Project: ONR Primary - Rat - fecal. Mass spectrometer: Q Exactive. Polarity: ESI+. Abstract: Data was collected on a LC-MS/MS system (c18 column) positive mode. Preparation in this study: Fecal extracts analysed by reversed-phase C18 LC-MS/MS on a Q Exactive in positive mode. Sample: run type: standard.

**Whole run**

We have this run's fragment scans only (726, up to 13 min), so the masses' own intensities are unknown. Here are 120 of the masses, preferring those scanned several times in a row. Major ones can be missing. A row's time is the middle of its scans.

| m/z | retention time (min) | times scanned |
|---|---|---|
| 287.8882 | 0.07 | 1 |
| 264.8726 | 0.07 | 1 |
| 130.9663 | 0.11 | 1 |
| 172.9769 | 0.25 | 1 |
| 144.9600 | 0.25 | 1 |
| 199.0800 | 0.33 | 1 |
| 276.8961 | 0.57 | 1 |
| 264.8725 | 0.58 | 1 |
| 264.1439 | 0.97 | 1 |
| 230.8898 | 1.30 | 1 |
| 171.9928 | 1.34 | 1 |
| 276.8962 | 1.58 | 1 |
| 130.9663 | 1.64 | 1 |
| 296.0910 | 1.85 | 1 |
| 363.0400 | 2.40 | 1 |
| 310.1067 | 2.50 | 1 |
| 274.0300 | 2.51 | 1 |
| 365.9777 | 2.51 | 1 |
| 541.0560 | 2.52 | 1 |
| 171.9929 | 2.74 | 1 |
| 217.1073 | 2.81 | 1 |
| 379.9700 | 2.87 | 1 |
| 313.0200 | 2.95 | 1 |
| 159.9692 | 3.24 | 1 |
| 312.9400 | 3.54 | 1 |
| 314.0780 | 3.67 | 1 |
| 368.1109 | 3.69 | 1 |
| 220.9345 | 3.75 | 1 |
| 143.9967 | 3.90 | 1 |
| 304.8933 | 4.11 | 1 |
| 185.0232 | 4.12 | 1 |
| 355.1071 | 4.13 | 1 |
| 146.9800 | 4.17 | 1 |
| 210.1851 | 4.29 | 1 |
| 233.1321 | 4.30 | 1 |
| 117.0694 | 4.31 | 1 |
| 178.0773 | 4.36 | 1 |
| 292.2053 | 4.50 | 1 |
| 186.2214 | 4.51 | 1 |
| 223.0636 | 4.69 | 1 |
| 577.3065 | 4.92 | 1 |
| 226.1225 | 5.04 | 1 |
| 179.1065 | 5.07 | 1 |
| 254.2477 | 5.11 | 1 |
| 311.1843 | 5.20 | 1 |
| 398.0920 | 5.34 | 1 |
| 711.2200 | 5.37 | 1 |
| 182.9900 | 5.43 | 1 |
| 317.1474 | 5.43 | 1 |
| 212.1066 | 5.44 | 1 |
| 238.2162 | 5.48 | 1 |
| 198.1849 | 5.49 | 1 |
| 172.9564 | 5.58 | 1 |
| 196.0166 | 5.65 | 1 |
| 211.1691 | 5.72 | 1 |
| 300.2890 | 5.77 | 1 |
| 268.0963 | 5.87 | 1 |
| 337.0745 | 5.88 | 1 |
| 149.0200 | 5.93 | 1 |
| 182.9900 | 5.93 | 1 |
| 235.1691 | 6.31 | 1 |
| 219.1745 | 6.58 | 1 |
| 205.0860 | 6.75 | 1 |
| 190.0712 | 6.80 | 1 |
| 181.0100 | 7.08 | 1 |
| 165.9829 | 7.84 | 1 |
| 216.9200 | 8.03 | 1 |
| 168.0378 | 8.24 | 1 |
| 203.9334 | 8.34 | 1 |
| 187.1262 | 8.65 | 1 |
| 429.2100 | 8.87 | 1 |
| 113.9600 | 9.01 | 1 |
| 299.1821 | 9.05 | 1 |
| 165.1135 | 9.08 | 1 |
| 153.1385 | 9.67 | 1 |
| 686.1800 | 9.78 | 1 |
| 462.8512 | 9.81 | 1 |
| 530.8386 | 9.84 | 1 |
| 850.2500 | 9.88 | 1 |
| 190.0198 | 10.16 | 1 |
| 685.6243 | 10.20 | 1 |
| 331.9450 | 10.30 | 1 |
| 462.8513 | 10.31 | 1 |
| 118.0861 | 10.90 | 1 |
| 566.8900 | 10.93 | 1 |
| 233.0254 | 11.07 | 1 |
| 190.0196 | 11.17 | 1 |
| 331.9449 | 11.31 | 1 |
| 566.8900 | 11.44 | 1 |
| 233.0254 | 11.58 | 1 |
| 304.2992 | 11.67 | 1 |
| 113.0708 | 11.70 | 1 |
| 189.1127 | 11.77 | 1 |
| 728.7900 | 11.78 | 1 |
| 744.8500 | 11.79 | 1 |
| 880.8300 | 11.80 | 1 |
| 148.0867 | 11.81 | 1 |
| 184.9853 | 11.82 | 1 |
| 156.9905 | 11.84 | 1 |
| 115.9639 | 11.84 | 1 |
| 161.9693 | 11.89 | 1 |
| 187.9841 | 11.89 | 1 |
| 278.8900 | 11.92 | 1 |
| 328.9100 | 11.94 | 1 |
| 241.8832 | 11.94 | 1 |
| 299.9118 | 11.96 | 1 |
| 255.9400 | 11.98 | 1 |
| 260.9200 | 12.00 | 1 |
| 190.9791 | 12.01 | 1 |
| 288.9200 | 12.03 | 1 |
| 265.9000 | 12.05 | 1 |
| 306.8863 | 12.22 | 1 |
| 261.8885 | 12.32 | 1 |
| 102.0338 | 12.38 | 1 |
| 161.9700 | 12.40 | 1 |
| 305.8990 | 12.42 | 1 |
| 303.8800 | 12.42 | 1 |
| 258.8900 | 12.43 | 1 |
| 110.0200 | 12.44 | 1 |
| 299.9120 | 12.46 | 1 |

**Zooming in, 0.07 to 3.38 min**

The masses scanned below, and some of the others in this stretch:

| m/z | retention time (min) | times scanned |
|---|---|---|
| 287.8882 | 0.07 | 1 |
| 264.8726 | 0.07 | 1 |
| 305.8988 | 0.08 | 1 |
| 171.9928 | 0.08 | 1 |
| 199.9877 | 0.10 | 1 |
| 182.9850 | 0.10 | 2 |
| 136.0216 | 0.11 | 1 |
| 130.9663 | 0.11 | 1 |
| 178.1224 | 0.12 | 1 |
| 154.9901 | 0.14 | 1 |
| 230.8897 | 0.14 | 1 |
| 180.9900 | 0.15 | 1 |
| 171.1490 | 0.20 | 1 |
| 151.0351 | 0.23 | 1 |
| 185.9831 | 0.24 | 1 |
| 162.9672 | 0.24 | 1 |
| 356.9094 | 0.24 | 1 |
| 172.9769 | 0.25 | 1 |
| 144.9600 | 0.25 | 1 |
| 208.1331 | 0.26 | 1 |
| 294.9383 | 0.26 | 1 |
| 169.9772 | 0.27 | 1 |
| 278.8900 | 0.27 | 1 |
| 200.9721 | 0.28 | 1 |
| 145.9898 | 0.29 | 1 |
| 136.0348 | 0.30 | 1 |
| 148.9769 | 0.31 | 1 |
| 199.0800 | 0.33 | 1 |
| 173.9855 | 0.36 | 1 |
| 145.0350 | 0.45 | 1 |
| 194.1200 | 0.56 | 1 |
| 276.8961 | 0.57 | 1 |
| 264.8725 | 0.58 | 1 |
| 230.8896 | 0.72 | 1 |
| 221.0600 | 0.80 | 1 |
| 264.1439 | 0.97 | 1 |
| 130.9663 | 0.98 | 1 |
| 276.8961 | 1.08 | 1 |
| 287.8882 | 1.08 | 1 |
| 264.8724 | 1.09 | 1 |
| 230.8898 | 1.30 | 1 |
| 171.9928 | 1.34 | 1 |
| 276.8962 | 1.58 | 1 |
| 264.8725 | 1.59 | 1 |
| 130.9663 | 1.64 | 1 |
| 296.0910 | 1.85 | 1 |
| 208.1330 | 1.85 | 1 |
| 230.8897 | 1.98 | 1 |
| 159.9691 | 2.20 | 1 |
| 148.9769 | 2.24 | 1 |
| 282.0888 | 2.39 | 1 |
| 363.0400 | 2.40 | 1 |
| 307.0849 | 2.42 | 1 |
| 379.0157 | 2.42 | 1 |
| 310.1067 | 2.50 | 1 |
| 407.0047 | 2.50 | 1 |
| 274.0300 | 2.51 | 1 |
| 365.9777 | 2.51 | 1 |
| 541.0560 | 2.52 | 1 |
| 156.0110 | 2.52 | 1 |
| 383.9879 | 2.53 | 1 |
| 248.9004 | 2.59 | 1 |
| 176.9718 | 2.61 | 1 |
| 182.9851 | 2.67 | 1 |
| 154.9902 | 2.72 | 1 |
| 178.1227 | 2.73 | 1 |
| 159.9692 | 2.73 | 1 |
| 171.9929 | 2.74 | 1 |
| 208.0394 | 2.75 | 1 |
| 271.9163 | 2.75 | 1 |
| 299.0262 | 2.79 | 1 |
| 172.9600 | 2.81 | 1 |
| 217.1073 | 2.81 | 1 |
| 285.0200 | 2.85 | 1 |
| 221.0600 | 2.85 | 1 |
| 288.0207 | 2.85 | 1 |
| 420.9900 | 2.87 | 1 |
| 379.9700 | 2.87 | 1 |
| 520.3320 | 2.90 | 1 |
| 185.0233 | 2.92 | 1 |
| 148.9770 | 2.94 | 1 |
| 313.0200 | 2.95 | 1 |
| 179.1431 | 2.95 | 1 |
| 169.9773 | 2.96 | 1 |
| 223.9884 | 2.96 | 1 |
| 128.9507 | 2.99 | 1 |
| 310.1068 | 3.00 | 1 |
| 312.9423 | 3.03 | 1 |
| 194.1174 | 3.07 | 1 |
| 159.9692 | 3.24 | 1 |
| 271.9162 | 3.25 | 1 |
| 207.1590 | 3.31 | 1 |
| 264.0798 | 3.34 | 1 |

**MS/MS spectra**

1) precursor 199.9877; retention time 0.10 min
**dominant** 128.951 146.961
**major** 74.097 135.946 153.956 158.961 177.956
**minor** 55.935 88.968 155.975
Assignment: Reads as inorganic or metal-containing ion. (p = 0.80)

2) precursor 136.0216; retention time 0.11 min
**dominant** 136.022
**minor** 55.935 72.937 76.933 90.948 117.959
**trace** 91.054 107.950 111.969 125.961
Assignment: Reads as inorganic or metal-containing ion. (p = 0.80)

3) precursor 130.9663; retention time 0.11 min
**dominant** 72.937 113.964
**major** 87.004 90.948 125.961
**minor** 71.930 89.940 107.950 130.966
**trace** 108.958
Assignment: Reads as inorganic or metal-containing ion. (p = 0.80)

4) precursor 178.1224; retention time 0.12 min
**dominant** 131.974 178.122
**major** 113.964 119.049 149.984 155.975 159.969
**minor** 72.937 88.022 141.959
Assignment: Composition C11H16NO+; not identified further. Much of the strong signal is not assigned to this ion.

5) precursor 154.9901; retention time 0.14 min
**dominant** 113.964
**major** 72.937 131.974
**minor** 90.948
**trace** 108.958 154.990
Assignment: Reads as inorganic or metal-containing ion. (p = 0.80)

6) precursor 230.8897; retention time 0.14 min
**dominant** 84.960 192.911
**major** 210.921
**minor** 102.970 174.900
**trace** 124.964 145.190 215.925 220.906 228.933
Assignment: Reads as inorganic or metal-containing ion. (p = 0.80)

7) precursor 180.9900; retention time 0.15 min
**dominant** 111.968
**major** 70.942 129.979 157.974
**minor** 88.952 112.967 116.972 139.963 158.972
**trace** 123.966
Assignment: Reads as inorganic or metal-containing ion. (p = 0.80)

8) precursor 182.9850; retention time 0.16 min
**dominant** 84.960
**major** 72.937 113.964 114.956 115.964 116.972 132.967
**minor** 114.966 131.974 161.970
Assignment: Reads as inorganic or metal-containing ion. (p = 0.80)

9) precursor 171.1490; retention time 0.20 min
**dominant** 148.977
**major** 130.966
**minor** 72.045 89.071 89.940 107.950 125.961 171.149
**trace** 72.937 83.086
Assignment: Ion formula probably C9H19N2O+. Much of the strong signal is not assigned to this ion.

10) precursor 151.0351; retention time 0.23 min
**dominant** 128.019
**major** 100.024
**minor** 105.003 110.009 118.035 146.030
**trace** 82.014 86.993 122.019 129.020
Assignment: Likely magnesium adduct ion: MgC5H7N2O2+. (p = 0.79)

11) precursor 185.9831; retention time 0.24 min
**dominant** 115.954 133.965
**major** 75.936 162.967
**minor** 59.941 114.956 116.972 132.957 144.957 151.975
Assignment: Reads as inorganic or metal-containing ion. (p = 0.80)

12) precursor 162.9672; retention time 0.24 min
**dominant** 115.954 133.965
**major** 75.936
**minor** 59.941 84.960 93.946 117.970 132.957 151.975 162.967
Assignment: Reads as inorganic or metal-containing ion. (p = 0.80)

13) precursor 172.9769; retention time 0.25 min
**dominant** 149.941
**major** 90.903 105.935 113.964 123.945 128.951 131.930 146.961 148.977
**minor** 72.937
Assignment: Reads as inorganic or metal-containing ion. (p = 0.80)

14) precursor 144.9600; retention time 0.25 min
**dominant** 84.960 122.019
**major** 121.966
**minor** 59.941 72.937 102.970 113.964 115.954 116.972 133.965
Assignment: Reads as inorganic or metal-containing ion. (p = 0.80)

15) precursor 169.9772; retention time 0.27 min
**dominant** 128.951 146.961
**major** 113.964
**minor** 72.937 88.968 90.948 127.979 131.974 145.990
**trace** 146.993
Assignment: Reads as inorganic or metal-containing ion. (p = 0.80)

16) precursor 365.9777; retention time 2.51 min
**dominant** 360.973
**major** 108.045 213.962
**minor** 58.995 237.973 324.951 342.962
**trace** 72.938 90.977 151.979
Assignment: Reads as inorganic or metal-containing ion. (p = 0.80)

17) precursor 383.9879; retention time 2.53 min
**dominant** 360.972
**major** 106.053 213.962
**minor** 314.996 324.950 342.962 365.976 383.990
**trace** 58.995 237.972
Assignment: Reads as inorganic or metal-containing ion. (p = 0.80)

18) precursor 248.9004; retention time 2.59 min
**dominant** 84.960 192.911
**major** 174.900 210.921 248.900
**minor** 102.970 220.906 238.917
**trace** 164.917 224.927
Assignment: Reads as inorganic or metal-containing ion. (p = 0.80)

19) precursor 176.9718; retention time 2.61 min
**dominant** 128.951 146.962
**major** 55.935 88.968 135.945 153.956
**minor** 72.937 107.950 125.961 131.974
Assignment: Reads as inorganic or metal-containing ion. (p = 0.80)

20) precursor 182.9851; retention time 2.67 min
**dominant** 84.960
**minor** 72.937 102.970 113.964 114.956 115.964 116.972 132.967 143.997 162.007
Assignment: Reads as inorganic or metal-containing ion. (p = 0.80)

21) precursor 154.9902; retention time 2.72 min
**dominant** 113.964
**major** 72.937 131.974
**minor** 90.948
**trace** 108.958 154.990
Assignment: Reads as inorganic or metal-containing ion. (p = 0.80)

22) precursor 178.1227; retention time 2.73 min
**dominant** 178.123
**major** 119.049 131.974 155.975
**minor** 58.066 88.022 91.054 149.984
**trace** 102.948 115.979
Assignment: Composition C11H16NO+; not identified further.

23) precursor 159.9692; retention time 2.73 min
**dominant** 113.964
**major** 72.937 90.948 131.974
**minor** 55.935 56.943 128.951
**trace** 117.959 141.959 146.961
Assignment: Reads as inorganic or metal-containing ion. (p = 0.80)

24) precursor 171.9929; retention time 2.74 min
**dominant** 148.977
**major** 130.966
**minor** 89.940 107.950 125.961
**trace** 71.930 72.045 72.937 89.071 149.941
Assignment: Reads as inorganic or metal-containing ion. (p = 0.80)

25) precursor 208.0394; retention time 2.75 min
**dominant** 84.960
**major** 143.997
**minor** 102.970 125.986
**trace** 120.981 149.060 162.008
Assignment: Likely calcium adduct ion: CaC7H10N3O2+. (p = 0.80)

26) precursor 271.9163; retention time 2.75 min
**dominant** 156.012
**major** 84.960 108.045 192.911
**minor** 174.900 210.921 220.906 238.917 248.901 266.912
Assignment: Reads as inorganic or metal-containing ion. (p = 0.80)

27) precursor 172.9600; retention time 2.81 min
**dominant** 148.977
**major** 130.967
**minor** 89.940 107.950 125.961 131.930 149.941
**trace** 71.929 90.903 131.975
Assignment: Reads as inorganic or metal-containing ion. (p = 0.80)

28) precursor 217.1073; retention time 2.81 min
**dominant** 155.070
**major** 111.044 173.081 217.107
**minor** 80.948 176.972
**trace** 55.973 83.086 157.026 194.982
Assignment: Ion C10H17O5+, likely [M+H]+ of C10H16O5; structure open. This scan alone may not settle the call. (p = 0.74)

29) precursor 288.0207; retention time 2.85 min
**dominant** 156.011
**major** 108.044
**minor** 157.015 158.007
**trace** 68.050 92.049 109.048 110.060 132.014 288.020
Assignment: Tentatively Cc1onc(NS(=O)(=O)c2ccc(N)cc2)c1Cl (C10H10ClN3O3S, [M+H]+). (p = 0.67).
Possible structures for C10H10ClN3O3S [M+H]+ (probability):
  Cc1onc(NS(=O)(=O)c2ccc(N)cc2)c1Cl 0.67
  other 0.33

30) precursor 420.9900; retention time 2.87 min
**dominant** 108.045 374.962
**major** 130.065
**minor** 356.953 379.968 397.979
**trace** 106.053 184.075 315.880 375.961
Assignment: Reads as inorganic or metal-containing ion. This scan alone may not settle the call. (p = 0.78)

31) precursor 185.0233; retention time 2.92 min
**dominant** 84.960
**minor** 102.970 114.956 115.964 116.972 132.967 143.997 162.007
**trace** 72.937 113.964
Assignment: Reads as inorganic or metal-containing ion. (p = 0.80)

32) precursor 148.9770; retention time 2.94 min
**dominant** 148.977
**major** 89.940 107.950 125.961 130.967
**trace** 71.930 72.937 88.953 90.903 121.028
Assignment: Reads as inorganic or metal-containing ion. (p = 0.80)

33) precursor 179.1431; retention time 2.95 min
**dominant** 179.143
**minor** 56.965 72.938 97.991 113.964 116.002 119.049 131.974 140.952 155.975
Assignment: Ion formula probably C12H19O+. May be an in-source fragment.

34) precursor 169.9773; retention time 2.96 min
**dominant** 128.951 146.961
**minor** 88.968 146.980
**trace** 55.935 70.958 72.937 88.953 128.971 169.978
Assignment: Reads as inorganic or metal-containing ion. (p = 0.80)

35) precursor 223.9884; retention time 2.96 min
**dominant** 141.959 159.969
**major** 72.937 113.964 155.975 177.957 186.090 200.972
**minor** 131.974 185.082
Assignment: Reads as inorganic or metal-containing ion. (p = 0.80)

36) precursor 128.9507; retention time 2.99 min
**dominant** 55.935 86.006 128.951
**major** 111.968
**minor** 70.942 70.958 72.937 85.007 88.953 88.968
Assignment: Reads as inorganic or metal-containing ion. (p = 0.80)

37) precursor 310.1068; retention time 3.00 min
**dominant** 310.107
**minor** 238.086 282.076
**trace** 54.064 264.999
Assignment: Ion C18H16NO4+, likely [M+H]+ of C18H15NO4; structure open. (p = 0.88).
Possible structures for C18H15NO4 [M+H]+ (probability):
  ethyl 4-(1,3-dioxo-4H-isoquinolin-2-yl)benzoate, CCOC(=O)c1ccc(N2C(=O)Cc3ccccc3C2=O)cc1 0.37
  ethyl 2-(4-hydroxyphenyl)-4-oxoquinoline-1-carboxylate, CCOC(=O)n1c(-c2ccc(O)cc2)cc(=O)c2ccccc21 0.13
  other 0.50

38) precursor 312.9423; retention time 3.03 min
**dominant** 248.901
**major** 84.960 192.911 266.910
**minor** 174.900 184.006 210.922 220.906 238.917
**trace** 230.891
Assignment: Reads as inorganic or metal-containing ion. (p = 0.80)

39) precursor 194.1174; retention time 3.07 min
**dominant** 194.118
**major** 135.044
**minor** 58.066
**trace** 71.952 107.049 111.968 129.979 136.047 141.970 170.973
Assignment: Ion C11H16NO2+, likely [M]+ of C11H16NO2; structure open. This scan alone may not settle the call. (p = 0.76).
Possible structures for C11H16NO2 [M]+ (probability):
  (4-carboxyphenyl)methyl-trimethylazanium, C[N+](C)(C)Cc1ccc(C(=O)O)cc1 0.43
  (3-carboxyphenyl)methyl-trimethylazanium, C[N+](C)(C)Cc1cccc(C(=O)O)c1 0.03
  other 0.54

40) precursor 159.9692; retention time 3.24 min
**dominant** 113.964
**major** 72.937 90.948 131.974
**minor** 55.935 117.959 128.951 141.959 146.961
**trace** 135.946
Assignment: Reads as inorganic or metal-containing ion. (p = 0.80)

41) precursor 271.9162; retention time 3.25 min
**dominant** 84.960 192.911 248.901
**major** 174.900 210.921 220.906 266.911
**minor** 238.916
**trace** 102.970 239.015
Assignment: Reads as inorganic or metal-containing ion. (p = 0.80)

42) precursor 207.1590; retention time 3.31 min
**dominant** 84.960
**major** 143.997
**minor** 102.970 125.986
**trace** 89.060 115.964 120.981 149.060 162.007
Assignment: Ion formula probably C10H23O4+. The call may need more than this one scan. Much of the strong signal is not assigned to this ion.

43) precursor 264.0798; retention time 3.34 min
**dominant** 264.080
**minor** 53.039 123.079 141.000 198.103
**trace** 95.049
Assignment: [M+H]+ of C12H13N3O2S, probably N-(4,6-dimethylpyrimidin-2-yl)benzenesulfonamide, Cc1cc(C)nc(NS(=O)(=O)c2ccccc2)n1. (p = 0.75). Class: Benzene and substituted derivatives.
Possible structures for C12H13N3O2S [M+H]+ (probability):
  N-(4,6-dimethylpyrimidin-2-yl)benzenesulfonamide, Cc1cc(C)nc(NS(=O)(=O)c2ccccc2)n1 0.75
  other 0.25

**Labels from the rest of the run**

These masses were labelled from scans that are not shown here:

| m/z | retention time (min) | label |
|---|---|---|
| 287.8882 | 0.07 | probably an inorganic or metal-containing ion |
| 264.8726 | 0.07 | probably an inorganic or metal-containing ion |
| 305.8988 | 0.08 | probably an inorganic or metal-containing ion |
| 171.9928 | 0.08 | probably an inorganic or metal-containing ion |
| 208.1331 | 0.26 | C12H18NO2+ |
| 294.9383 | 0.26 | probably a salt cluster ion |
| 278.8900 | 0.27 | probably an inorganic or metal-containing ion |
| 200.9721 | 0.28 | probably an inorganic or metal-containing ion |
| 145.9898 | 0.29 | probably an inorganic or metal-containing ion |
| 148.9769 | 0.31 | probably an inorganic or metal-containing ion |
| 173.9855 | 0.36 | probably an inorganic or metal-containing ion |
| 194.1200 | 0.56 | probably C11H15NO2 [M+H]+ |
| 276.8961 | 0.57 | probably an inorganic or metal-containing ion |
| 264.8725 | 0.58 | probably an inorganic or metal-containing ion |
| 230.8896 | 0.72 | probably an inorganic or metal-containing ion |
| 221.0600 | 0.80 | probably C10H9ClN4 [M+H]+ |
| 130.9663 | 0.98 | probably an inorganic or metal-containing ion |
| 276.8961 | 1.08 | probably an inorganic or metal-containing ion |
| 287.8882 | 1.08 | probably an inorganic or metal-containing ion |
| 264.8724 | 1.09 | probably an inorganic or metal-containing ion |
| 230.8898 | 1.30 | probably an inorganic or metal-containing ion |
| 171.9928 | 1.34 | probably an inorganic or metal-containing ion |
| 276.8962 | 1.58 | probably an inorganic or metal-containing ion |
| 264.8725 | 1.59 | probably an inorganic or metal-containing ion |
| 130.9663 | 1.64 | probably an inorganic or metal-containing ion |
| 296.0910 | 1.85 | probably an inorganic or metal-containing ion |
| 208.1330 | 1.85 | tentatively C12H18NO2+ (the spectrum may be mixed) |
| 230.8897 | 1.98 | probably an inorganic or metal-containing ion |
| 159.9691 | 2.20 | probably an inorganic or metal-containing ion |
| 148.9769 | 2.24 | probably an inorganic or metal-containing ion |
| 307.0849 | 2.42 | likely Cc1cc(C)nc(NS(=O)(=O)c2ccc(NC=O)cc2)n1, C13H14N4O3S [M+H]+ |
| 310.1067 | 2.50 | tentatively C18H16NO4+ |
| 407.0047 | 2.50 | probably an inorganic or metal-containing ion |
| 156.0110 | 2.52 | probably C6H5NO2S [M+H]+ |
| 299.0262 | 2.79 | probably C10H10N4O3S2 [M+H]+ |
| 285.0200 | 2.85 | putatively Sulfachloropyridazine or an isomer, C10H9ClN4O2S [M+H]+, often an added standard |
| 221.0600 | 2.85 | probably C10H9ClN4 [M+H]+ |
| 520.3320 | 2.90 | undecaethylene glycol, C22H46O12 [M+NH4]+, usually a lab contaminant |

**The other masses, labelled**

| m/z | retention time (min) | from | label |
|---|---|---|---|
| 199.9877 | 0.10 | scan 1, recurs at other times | probably an inorganic or metal-containing ion (perhaps background, or a peak's tail) |
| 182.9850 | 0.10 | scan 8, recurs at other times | probably an inorganic or metal-containing ion (perhaps background, or a peak's tail) |
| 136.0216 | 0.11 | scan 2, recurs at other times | probably an inorganic or metal-containing ion (perhaps background, or a peak's tail) |
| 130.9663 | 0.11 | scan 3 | probably an inorganic or metal-containing ion |
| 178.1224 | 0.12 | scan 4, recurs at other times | probably C11H16NO+ (the spectrum may be mixed) (perhaps background, or a peak's tail) |
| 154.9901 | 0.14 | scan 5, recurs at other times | probably an inorganic or metal-containing ion (perhaps background, or a peak's tail) |
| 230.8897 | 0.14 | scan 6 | probably an inorganic or metal-containing ion |
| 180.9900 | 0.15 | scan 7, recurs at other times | probably an inorganic or metal-containing ion (perhaps background, or a peak's tail) |
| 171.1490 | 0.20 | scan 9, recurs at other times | tentatively C9H19N2O+ (the spectrum may be mixed) (perhaps background, or a peak's tail) |
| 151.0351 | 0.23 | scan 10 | probably a magnesium adduct ion |
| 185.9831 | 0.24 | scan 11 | probably an inorganic or metal-containing ion |
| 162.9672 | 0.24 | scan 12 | probably an inorganic or metal-containing ion |
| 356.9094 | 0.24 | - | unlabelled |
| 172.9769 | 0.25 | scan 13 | probably an inorganic or metal-containing ion |
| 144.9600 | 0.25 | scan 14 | probably an inorganic or metal-containing ion |
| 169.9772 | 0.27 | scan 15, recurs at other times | probably an inorganic or metal-containing ion (perhaps background, or a peak's tail) |
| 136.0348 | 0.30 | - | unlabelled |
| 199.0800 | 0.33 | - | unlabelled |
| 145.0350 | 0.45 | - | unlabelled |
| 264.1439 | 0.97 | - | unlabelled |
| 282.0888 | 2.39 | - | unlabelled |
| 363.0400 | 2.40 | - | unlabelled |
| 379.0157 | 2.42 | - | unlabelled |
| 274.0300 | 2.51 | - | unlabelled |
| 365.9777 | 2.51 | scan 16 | probably an inorganic or metal-containing ion |
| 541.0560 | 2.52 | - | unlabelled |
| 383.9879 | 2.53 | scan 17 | probably an inorganic or metal-containing ion |
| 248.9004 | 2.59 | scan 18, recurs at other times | probably an inorganic or metal-containing ion (perhaps background, or a peak's tail) |
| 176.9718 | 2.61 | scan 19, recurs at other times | probably an inorganic or metal-containing ion (perhaps background, or a peak's tail) |
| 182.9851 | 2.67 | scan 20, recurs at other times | probably an inorganic or metal-containing ion (perhaps background, or a peak's tail) |
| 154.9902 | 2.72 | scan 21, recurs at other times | probably an inorganic or metal-containing ion (perhaps background, or a peak's tail) |
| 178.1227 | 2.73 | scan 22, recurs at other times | probably C11H16NO+ (perhaps background, or a peak's tail) |
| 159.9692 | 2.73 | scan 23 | probably an inorganic or metal-containing ion |
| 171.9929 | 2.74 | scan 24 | probably an inorganic or metal-containing ion |
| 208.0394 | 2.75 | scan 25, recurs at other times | probably a calcium adduct ion (perhaps background, or a peak's tail) |
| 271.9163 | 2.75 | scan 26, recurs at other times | probably an inorganic or metal-containing ion (perhaps background, or a peak's tail) |
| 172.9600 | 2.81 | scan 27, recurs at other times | probably an inorganic or metal-containing ion (perhaps background, or a peak's tail) |
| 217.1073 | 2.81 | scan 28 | probably C10H16O5 [M+H]+ |
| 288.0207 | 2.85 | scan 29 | tentatively Cc1onc(NS(=O)(=O)c2ccc(N)cc2)c1Cl, C10H10ClN3O3S [M+H]+, often an added standard |
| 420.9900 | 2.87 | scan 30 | probably an inorganic or metal-containing ion |
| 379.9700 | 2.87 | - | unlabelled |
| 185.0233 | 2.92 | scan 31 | probably an inorganic or metal-containing ion |
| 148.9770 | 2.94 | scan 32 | probably an inorganic or metal-containing ion |
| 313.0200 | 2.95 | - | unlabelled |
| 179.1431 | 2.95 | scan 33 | tentatively C12H19O+ |
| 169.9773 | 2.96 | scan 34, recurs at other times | probably an inorganic or metal-containing ion (perhaps background, or a peak's tail) |
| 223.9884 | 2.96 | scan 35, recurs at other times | probably an inorganic or metal-containing ion (perhaps background, or a peak's tail) |
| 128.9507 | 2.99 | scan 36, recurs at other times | probably an inorganic or metal-containing ion (perhaps background, or a peak's tail) |
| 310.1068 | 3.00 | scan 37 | probably C18H15NO4 [M+H]+ |
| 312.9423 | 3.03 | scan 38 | probably an inorganic or metal-containing ion |
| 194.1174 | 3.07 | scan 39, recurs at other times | probably C11H16NO2 [M]+ (perhaps background, or a peak's tail) |
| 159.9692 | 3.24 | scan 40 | probably an inorganic or metal-containing ion |
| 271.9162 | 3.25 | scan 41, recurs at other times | probably an inorganic or metal-containing ion (perhaps background, or a peak's tail) |
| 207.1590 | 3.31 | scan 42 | tentatively C10H23O4+ (the spectrum may be mixed) |
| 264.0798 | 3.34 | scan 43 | likely N-(4,6-dimethylpyrimidin-2-yl)benzenesulfonamide, C12H13N3O2S [M+H]+, often an added standard |